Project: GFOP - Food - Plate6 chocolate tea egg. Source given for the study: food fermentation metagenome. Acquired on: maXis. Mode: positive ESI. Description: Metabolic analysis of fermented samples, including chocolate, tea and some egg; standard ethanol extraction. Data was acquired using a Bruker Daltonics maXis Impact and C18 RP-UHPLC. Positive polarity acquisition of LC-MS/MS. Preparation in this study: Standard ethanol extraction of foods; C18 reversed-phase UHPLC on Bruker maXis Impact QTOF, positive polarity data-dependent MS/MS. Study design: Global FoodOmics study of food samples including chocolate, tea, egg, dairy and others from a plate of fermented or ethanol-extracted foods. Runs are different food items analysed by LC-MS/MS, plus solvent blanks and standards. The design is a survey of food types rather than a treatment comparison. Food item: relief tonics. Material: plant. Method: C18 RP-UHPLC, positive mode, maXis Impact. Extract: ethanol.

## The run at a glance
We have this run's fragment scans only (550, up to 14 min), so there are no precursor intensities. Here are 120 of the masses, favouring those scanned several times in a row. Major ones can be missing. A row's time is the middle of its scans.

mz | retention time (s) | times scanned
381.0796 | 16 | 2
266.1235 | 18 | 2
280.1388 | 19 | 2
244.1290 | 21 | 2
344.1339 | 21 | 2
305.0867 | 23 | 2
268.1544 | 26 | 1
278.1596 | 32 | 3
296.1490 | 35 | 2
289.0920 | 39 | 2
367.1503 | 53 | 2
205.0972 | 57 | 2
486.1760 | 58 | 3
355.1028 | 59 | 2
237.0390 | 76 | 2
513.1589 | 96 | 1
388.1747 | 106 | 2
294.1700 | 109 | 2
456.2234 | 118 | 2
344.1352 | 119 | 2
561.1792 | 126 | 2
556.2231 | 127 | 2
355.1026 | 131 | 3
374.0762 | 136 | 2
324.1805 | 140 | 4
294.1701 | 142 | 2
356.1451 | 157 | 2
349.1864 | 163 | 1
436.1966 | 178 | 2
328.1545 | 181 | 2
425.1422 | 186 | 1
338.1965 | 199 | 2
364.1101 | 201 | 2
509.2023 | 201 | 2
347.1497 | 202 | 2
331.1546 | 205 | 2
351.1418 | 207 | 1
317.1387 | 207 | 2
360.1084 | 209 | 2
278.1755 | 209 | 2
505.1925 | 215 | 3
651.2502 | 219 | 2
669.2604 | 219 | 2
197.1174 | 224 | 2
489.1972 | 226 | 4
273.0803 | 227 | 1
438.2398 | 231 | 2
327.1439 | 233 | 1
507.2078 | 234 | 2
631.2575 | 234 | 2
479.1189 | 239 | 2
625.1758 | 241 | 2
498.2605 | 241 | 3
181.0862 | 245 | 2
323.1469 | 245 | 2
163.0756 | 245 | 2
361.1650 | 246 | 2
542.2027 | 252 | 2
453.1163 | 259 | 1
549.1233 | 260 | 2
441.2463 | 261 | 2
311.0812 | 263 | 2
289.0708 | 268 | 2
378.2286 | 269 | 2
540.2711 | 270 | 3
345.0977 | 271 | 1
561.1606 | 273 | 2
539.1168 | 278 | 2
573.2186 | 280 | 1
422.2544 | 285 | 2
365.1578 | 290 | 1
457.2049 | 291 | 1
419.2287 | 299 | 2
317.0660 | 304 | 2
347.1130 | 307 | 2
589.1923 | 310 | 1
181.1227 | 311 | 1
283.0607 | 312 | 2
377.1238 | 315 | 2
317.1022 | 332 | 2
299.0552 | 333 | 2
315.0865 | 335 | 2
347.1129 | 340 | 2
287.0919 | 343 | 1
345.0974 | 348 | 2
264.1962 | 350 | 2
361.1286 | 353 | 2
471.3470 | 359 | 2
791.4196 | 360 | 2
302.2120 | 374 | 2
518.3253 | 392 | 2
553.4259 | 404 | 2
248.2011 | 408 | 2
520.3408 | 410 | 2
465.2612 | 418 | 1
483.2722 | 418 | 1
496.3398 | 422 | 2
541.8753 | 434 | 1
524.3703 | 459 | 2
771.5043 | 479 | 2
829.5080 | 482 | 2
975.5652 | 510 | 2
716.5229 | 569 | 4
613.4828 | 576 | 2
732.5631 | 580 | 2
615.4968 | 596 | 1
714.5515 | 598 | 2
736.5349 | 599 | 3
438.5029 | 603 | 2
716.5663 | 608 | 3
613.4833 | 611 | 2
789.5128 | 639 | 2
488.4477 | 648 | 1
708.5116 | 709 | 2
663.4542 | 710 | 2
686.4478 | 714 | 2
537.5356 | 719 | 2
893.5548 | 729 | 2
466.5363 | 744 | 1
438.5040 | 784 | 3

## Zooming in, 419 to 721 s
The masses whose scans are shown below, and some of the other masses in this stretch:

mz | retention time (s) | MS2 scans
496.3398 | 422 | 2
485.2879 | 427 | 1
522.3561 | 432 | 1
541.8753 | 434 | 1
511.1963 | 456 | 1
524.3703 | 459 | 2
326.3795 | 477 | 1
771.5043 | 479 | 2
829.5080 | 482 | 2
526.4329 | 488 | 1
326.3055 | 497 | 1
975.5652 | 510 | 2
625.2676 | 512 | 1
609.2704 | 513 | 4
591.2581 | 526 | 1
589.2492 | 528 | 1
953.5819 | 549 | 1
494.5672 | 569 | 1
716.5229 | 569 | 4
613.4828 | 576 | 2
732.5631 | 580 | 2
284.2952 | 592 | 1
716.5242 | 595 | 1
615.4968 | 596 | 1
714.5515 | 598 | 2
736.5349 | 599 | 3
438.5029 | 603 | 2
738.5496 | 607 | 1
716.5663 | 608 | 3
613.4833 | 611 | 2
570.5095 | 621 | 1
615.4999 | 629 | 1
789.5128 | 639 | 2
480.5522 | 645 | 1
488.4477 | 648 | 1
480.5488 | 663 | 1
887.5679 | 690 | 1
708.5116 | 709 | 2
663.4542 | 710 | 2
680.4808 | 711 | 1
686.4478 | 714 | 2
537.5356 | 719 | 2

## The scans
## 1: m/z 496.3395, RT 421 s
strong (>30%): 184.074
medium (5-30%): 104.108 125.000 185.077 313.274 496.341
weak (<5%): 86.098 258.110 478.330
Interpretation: Level 3: LPC 16:0 | C24H50NO7P | [M+H]+.
Peak formulas, by exact mass: 496.341 C24H51NO7P+ precursor; 478.330 C24H49NO6P+ (loss of H2O); 313.274 C19H37O3+ (loss of C5H14NO4P); 184.074 C5H15NO4P+; 125.000 C2H6O4P+; 104.108 C5H14NO+

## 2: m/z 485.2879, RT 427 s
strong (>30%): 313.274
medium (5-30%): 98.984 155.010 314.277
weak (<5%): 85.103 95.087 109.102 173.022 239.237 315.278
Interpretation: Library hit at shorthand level: LPG 16:0 | C22H45O9P | [M+H]+. Branching and the place of the chain on the backbone are not determined.
Peak formulas, by exact mass: 313.274 C19H37O3+ (loss of C3H9O6P); 239.237 C16H31O+; 173.022 C3H10O6P+; 155.010 C3H8O5P+; 109.102 C8H13+

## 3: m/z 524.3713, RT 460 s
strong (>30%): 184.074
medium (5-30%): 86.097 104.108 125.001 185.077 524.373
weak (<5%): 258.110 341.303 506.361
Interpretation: [M+H]+ of LPC 18:0, C26H54NO7P (rule-based lipid annotation).
Peak formulas, by exact mass: 524.373 C26H55NO7P+ precursor; 506.361 C26H53NO6P+ (loss of H2O); 184.074 C5H15NO4P+; 125.001 C2H6O4P+; 104.108 C5H14NO+; 86.097 C5H12N+

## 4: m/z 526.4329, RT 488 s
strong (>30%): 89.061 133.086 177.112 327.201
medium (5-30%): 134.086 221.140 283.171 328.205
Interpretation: C27H60NO8+; most likely C27H56O8 as [M+NH4]+. No structure assigned. Confidence 0.97. Class: Organooxygen compounds.
Peak formulas, by exact mass: 327.201 C14H31O8+ (loss of C13H29N)
Structure candidates for C27H56O8 [M+NH4]+, most likely first: CCCCCCCCCCCCCOCCOCCOCCOCCOCCOCCOCCO, p=0.19; CCCCCCCCCCCC(C)OCCOCCOCCOCCOCCOCCOCCO (in silico), p=0.10; none of these, p=0.71

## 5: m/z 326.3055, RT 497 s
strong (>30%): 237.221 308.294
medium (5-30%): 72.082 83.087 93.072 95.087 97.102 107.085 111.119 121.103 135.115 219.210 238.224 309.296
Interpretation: Composition C20H40NO2+; not identified further.

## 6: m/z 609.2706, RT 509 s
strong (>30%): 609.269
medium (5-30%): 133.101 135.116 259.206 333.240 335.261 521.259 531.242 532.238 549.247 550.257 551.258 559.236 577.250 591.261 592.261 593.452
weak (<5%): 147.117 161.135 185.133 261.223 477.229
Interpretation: Best ion formula, uncertain: C35H37N4O6+.

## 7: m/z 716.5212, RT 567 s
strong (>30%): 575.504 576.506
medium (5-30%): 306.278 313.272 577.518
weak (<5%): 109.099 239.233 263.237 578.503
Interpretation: Fragments are those of a phosphatidylethanolamine. Mass fits PE 34:2, C39H74NO8P, as [M+H]+. Sum composition; the individual chains are not resolved.
Peak formulas, by exact mass: 577.518 C37H69O4+ (loss of C2H6NO4P); 575.504 C37H67O4+ (loss of C2H8NO4P); 263.237 C18H31O+

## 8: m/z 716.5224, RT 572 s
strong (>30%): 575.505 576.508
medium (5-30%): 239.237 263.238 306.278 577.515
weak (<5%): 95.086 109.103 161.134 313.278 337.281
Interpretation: Lipid: PE 34:2 (C39H74NO8P, [M+H]+).
Peak formulas, by exact mass: 575.505 C37H67O4+ (loss of C2H8NO4P); 263.238 C18H31O+; 239.237 C16H31O+; 95.086 C7H11+

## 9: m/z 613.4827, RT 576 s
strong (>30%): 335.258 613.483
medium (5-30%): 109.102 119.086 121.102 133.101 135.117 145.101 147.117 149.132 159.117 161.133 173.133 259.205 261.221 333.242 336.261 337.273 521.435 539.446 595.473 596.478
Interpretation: Composition C39H65O5+; not identified further. Confidence 1.00.
Peak formulas, by exact mass: 613.483 C39H65O5+ precursor; 595.473 C39H63O4+ (loss of H2O); 539.446 C36H59O3+ (loss of C3H6O2); 521.435 C36H57O2+ (loss of C3H8O3); 337.273 C21H37O3+; 335.258 C21H35O3+; 261.221 C18H29O+; 259.205 C18H27O+; 173.133 C13H17+; 161.133 C12H17+; 159.117 C12H15+; 149.132 C11H17+; 147.117 C11H15+; 145.101 C11H13+; 135.117 C10H15+; 133.101 C10H13+; 121.102 C9H13+; 119.086 C9H11+; 109.102 C8H13+

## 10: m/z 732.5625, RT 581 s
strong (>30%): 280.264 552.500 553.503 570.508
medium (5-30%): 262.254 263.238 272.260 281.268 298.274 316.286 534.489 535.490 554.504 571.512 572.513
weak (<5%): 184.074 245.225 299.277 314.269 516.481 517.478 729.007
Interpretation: C40H78NO10+; most likely C40H77NO10 as [M+H]+. No structure assigned. Confidence 0.99.
Peak formulas, by exact mass: 570.508 C34H68NO5+ (loss of C6H10O5); 552.500 C34H66NO4+ (loss of C6H12O6); 534.489 C34H64NO3+ (loss of C6H14O7); 316.286 C18H38NO3+; 314.269 C18H36NO3+; 298.274 C18H36NO2+; 280.264 C18H34NO+; 272.260 C16H34NO2+; 263.238 C18H31O+; 262.254 C18H32N+

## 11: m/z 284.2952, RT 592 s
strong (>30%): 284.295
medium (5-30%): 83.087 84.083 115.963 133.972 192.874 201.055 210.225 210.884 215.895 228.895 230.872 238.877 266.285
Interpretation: C18H38NO+; most likely C18H37NO as [M+H]+. No structure assigned.

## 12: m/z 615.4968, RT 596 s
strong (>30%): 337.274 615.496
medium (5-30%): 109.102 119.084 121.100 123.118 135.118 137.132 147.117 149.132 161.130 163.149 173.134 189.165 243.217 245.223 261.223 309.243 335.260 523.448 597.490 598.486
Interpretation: Best ion formula, uncertain: C39H67O5+.

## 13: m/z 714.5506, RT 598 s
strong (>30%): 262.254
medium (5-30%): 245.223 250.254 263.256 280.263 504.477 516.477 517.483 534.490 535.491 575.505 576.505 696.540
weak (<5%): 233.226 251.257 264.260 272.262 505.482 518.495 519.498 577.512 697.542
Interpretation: Tentatively the lipid HexCer 34:2;O3 (C40H75NO9, [M+H]+). Confidence 0.54.
Peak formulas, by exact mass: 696.540 C40H74NO8+ (loss of H2O); 575.505 C37H67O4+ (loss of C3H9NO5); 534.490 C34H64NO3+ (loss of C6H12O6); 518.495 C34H64NO2+ (loss of C6H12O7); 516.477 C34H62NO2+ (loss of C6H14O7); 504.477 C33H62NO2+; 262.254 C18H32N+; 250.254 C17H32N+; 233.226 C17H29+

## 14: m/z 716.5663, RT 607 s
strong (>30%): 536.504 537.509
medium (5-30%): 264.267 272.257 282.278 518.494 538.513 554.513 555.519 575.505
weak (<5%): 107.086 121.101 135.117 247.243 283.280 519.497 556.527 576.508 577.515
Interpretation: C40H78NO9+; most likely C40H77NO9 as [M+H]+. No structure assigned. Confidence 0.99. Class: Sphingolipids.
Peak formulas, by exact mass: 575.505 C37H67O4+; 536.504 C34H66NO3+ (loss of C6H12O6); 518.494 C34H64NO2+ (loss of C6H14O7); 282.278 C18H36NO+; 247.243 C18H31+

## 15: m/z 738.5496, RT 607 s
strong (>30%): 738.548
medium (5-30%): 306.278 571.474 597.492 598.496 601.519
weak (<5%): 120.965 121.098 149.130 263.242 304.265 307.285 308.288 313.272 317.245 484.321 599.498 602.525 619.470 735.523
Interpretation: Elutes with scan 14, and together they fit one molecule, C40H77NO9, as [M+H]+ there and [M+Na]+ here. Lipid HexCer 34:1;O3 (C40H77NO9, [M+Na]+); chains and positions are not fixed. Another ion of the same compound would help confirm this. Confidence 0.92.
Peak formulas, by exact mass: 738.548 C40H77NNaO9+ precursor; 601.519 C39H69O4+; 598.496 C39H66O4+•; 571.474 C37H63O4+; 317.245 C19H34NaO2+; 306.278 C18H37NNaO+

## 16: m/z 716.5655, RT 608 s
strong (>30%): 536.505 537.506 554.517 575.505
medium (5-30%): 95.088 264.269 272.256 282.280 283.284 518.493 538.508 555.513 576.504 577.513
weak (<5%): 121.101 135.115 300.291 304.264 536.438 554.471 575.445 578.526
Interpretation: Appears at about the same time as scan 15, and together they fit one molecule, C40H77NO9, as [M+Na]+ there and [M+H]+ here. Probably HexCer 34:1;O3, C40H77NO9, as [M+H]+. This scan alone may not settle the call. Confidence 0.90.
Peak formulas, by exact mass: 575.505 C37H67O4+; 555.513 C38H67O2+; 536.505 C34H66NO3+ (loss of C6H12O6); 518.493 C34H64NO2+ (loss of C6H14O7); 304.264 C20H34NO+; 282.280 C18H36NO+; 264.269 C18H34N+

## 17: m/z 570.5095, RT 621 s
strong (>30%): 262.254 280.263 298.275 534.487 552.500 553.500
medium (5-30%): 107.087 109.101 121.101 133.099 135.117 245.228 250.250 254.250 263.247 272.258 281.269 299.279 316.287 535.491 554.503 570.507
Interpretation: C34H68NO5+; most likely C34H67NO5 as [M+H]+. No structure assigned. Confidence 0.99.
Peak formulas, by exact mass: 570.507 C34H68NO5+ precursor; 552.500 C34H66NO4+ (loss of H2O); 298.275 C18H36NO2+; 272.258 C16H34NO2+; 262.254 C18H32N+; 135.117 C10H15+; 121.101 C9H13+; 109.101 C8H13+

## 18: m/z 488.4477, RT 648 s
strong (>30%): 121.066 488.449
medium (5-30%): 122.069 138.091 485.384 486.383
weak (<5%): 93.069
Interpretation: Tentatively N-Tetracosanoyltyramine, CCCCCCCCCCCCCCCCCCCCCCCC(=O)NCCc1ccc(O)cc1 or a related isomer (C32H57NO2, [M+H]+). Confidence 0.68. Class: Phenols.
Peak formulas, by exact mass: 488.449 C32H58NO2+ precursor; 138.091 C8H12NO+; 121.066 C8H9O+

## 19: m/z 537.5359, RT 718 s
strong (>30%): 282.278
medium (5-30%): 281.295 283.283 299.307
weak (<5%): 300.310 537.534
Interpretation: Composition C34H69N2O2+; not identified further.

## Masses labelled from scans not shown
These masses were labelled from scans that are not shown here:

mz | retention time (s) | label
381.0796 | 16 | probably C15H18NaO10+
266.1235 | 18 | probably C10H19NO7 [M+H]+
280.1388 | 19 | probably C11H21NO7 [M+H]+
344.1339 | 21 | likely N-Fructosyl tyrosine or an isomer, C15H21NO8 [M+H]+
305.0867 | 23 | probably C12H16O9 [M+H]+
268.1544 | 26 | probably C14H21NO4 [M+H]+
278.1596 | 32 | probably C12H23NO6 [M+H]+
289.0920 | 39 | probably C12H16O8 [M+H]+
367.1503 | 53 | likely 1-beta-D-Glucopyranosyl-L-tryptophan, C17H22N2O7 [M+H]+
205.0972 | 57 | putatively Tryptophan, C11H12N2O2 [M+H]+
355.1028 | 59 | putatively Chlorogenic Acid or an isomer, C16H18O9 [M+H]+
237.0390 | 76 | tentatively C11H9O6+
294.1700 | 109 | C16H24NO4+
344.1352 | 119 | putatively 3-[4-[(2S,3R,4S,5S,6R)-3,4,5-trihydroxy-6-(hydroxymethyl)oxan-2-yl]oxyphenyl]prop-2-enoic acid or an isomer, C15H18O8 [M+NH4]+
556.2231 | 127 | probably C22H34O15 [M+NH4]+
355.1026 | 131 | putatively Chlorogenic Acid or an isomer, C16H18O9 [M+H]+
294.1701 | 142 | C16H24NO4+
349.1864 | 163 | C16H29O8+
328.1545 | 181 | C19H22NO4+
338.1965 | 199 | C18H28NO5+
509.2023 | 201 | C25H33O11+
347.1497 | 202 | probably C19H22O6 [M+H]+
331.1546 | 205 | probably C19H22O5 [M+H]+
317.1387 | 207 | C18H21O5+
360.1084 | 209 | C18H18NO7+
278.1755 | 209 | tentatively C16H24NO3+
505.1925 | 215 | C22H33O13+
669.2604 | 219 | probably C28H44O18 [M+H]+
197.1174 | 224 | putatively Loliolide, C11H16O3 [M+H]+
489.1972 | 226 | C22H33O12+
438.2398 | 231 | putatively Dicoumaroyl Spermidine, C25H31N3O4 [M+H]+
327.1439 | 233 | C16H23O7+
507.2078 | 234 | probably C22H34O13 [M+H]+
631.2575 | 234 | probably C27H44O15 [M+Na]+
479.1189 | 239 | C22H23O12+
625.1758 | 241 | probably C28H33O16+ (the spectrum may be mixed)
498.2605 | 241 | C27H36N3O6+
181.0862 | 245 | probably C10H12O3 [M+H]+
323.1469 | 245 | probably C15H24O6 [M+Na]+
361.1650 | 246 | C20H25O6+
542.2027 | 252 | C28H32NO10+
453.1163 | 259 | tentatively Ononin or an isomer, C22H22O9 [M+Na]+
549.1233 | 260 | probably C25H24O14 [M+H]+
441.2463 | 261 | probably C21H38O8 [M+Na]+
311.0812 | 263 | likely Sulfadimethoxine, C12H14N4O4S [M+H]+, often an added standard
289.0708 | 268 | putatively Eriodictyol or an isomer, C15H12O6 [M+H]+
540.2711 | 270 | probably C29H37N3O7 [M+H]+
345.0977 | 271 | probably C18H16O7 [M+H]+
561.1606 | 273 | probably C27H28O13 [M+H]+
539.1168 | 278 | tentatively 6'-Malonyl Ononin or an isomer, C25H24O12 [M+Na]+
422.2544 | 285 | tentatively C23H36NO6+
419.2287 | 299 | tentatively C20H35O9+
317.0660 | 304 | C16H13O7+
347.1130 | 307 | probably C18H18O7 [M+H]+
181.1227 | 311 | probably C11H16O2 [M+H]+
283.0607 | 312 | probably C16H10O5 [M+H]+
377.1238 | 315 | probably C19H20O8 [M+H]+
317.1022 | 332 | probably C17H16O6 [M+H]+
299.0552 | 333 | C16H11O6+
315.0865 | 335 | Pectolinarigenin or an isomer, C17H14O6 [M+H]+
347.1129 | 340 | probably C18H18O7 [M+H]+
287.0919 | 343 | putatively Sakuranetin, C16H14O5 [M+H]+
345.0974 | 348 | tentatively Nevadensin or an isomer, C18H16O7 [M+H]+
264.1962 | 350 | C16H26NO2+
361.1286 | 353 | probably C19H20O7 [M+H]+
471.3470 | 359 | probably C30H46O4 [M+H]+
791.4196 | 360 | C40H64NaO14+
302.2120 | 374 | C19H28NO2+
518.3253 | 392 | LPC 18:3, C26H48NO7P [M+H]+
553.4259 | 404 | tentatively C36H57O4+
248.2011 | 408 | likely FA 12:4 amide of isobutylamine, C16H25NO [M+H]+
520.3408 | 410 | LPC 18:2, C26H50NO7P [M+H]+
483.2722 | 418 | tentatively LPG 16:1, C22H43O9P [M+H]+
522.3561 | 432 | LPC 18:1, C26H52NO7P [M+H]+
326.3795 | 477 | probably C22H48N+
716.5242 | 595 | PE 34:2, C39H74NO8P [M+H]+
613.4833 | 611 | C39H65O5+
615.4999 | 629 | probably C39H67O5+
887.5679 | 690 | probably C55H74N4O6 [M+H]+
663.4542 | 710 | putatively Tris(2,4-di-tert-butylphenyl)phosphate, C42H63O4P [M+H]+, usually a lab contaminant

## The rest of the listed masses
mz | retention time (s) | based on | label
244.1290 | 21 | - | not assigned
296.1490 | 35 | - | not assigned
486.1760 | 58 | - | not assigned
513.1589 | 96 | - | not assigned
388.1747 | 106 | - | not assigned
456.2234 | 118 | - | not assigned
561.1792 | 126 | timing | probably [M+Na]+ of the molecule that gives 556.2231 (C22H34O15)
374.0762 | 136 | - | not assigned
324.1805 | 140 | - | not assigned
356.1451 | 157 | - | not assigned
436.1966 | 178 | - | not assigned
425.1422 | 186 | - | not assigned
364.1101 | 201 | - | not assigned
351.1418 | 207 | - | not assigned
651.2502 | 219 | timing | probably [M+H-H2O]+ of the molecule that gives 669.2604 (C28H44O18)
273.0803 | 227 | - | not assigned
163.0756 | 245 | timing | probably [M+H-H2O]+ of the molecule that gives 181.0862 (C10H12O3)
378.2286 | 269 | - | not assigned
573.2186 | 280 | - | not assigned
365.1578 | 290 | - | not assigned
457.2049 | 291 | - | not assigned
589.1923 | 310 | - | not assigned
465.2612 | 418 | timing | probably [M+H-H2O]+ of the molecule that gives 483.2722 (tentatively LPG 16:1)
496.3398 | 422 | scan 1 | LPC 16:0, C24H50NO7P [M+H]+
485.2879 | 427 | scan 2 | putatively LPG 16:0, C22H45O9P [M+H]+
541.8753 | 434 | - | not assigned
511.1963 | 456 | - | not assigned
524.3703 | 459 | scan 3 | LPC 18:0, C26H54NO7P [M+H]+
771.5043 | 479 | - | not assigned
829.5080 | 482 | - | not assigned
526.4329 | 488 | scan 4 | probably C27H56O8 [M+NH4]+
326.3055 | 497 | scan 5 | probably C20H40NO2+
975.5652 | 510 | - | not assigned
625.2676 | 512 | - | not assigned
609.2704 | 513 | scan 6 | tentatively C35H37N4O6+
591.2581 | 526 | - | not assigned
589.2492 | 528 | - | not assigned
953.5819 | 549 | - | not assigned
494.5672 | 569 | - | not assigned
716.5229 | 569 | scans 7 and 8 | PE 34:2, C39H74NO8P [M+H]+
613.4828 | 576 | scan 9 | C39H65O5+
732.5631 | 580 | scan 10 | probably C40H77NO10 [M+H]+
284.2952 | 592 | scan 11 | probably C18H37NO [M+H]+
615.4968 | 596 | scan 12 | tentatively C39H67O5+
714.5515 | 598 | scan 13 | tentatively HexCer 34:2;O3, C40H75NO9 [M+H]+
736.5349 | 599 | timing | probably [M+Na]+ of the molecule that gives 714.5515 (tentatively HexCer 34:2;O3)
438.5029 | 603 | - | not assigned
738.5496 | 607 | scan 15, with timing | probably [M+Na]+ of the molecule that gives 716.5663 (likely HexCer 34:1;O3)
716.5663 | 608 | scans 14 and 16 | likely HexCer 34:1;O3, C40H77NO9 [M+H]+
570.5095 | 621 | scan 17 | probably C34H67NO5 [M+H]+
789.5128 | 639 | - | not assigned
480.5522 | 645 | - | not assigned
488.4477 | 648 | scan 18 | tentatively N-Tetracosanoyltyramine or an isomer, C32H57NO2 [M+H]+
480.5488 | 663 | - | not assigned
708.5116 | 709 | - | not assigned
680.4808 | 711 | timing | probably [M+NH4]+ of the molecule that gives 663.4542 (putatively Tris(2,4-di-tert-butylphenyl)phosphate), usually a lab contaminant
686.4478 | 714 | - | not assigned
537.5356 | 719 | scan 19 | probably C34H69N2O2+
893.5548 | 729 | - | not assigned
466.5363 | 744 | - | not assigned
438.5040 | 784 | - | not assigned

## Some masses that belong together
- At 127 s, 2 masses probably come from one molecule, C22H34O15: 556.2231 [M+NH4]+ and 561.1792 [M+Na]+.
- At 219 s, 2 masses probably come from one molecule, C28H44O18: 669.2604 [M+H]+ and 651.2502 [M+H-H2O]+.
- At 245 s, 2 masses probably come from one molecule, C10H12O3: 181.0862 [M+H]+ and 163.0756 [M+H-H2O]+.
- At 418 s, 2 masses probably come from one molecule, tentatively LPG 16:1 (C22H43O9P): 483.2722 [M+H]+ and 465.2612 [M+H-H2O]+.
- At 598 s, 2 masses probably come from one molecule, tentatively HexCer 34:2;O3 (C40H75NO9): 714.5515 [M+H]+ and 736.5349 [M+Na]+.
- At 608 s, 2 masses probably come from one molecule, likely HexCer 34:1;O3 (C40H77NO9): 716.5663 [M+H]+ and 738.5496 [M+Na]+.
- At 710 s, 2 masses probably come from one molecule, putatively Tris(2,4-di-tert-butylphenyl)phosphate (C42H63O4P), usually a lab contaminant: 663.4542 [M+H]+ and 680.4808 [M+NH4]+.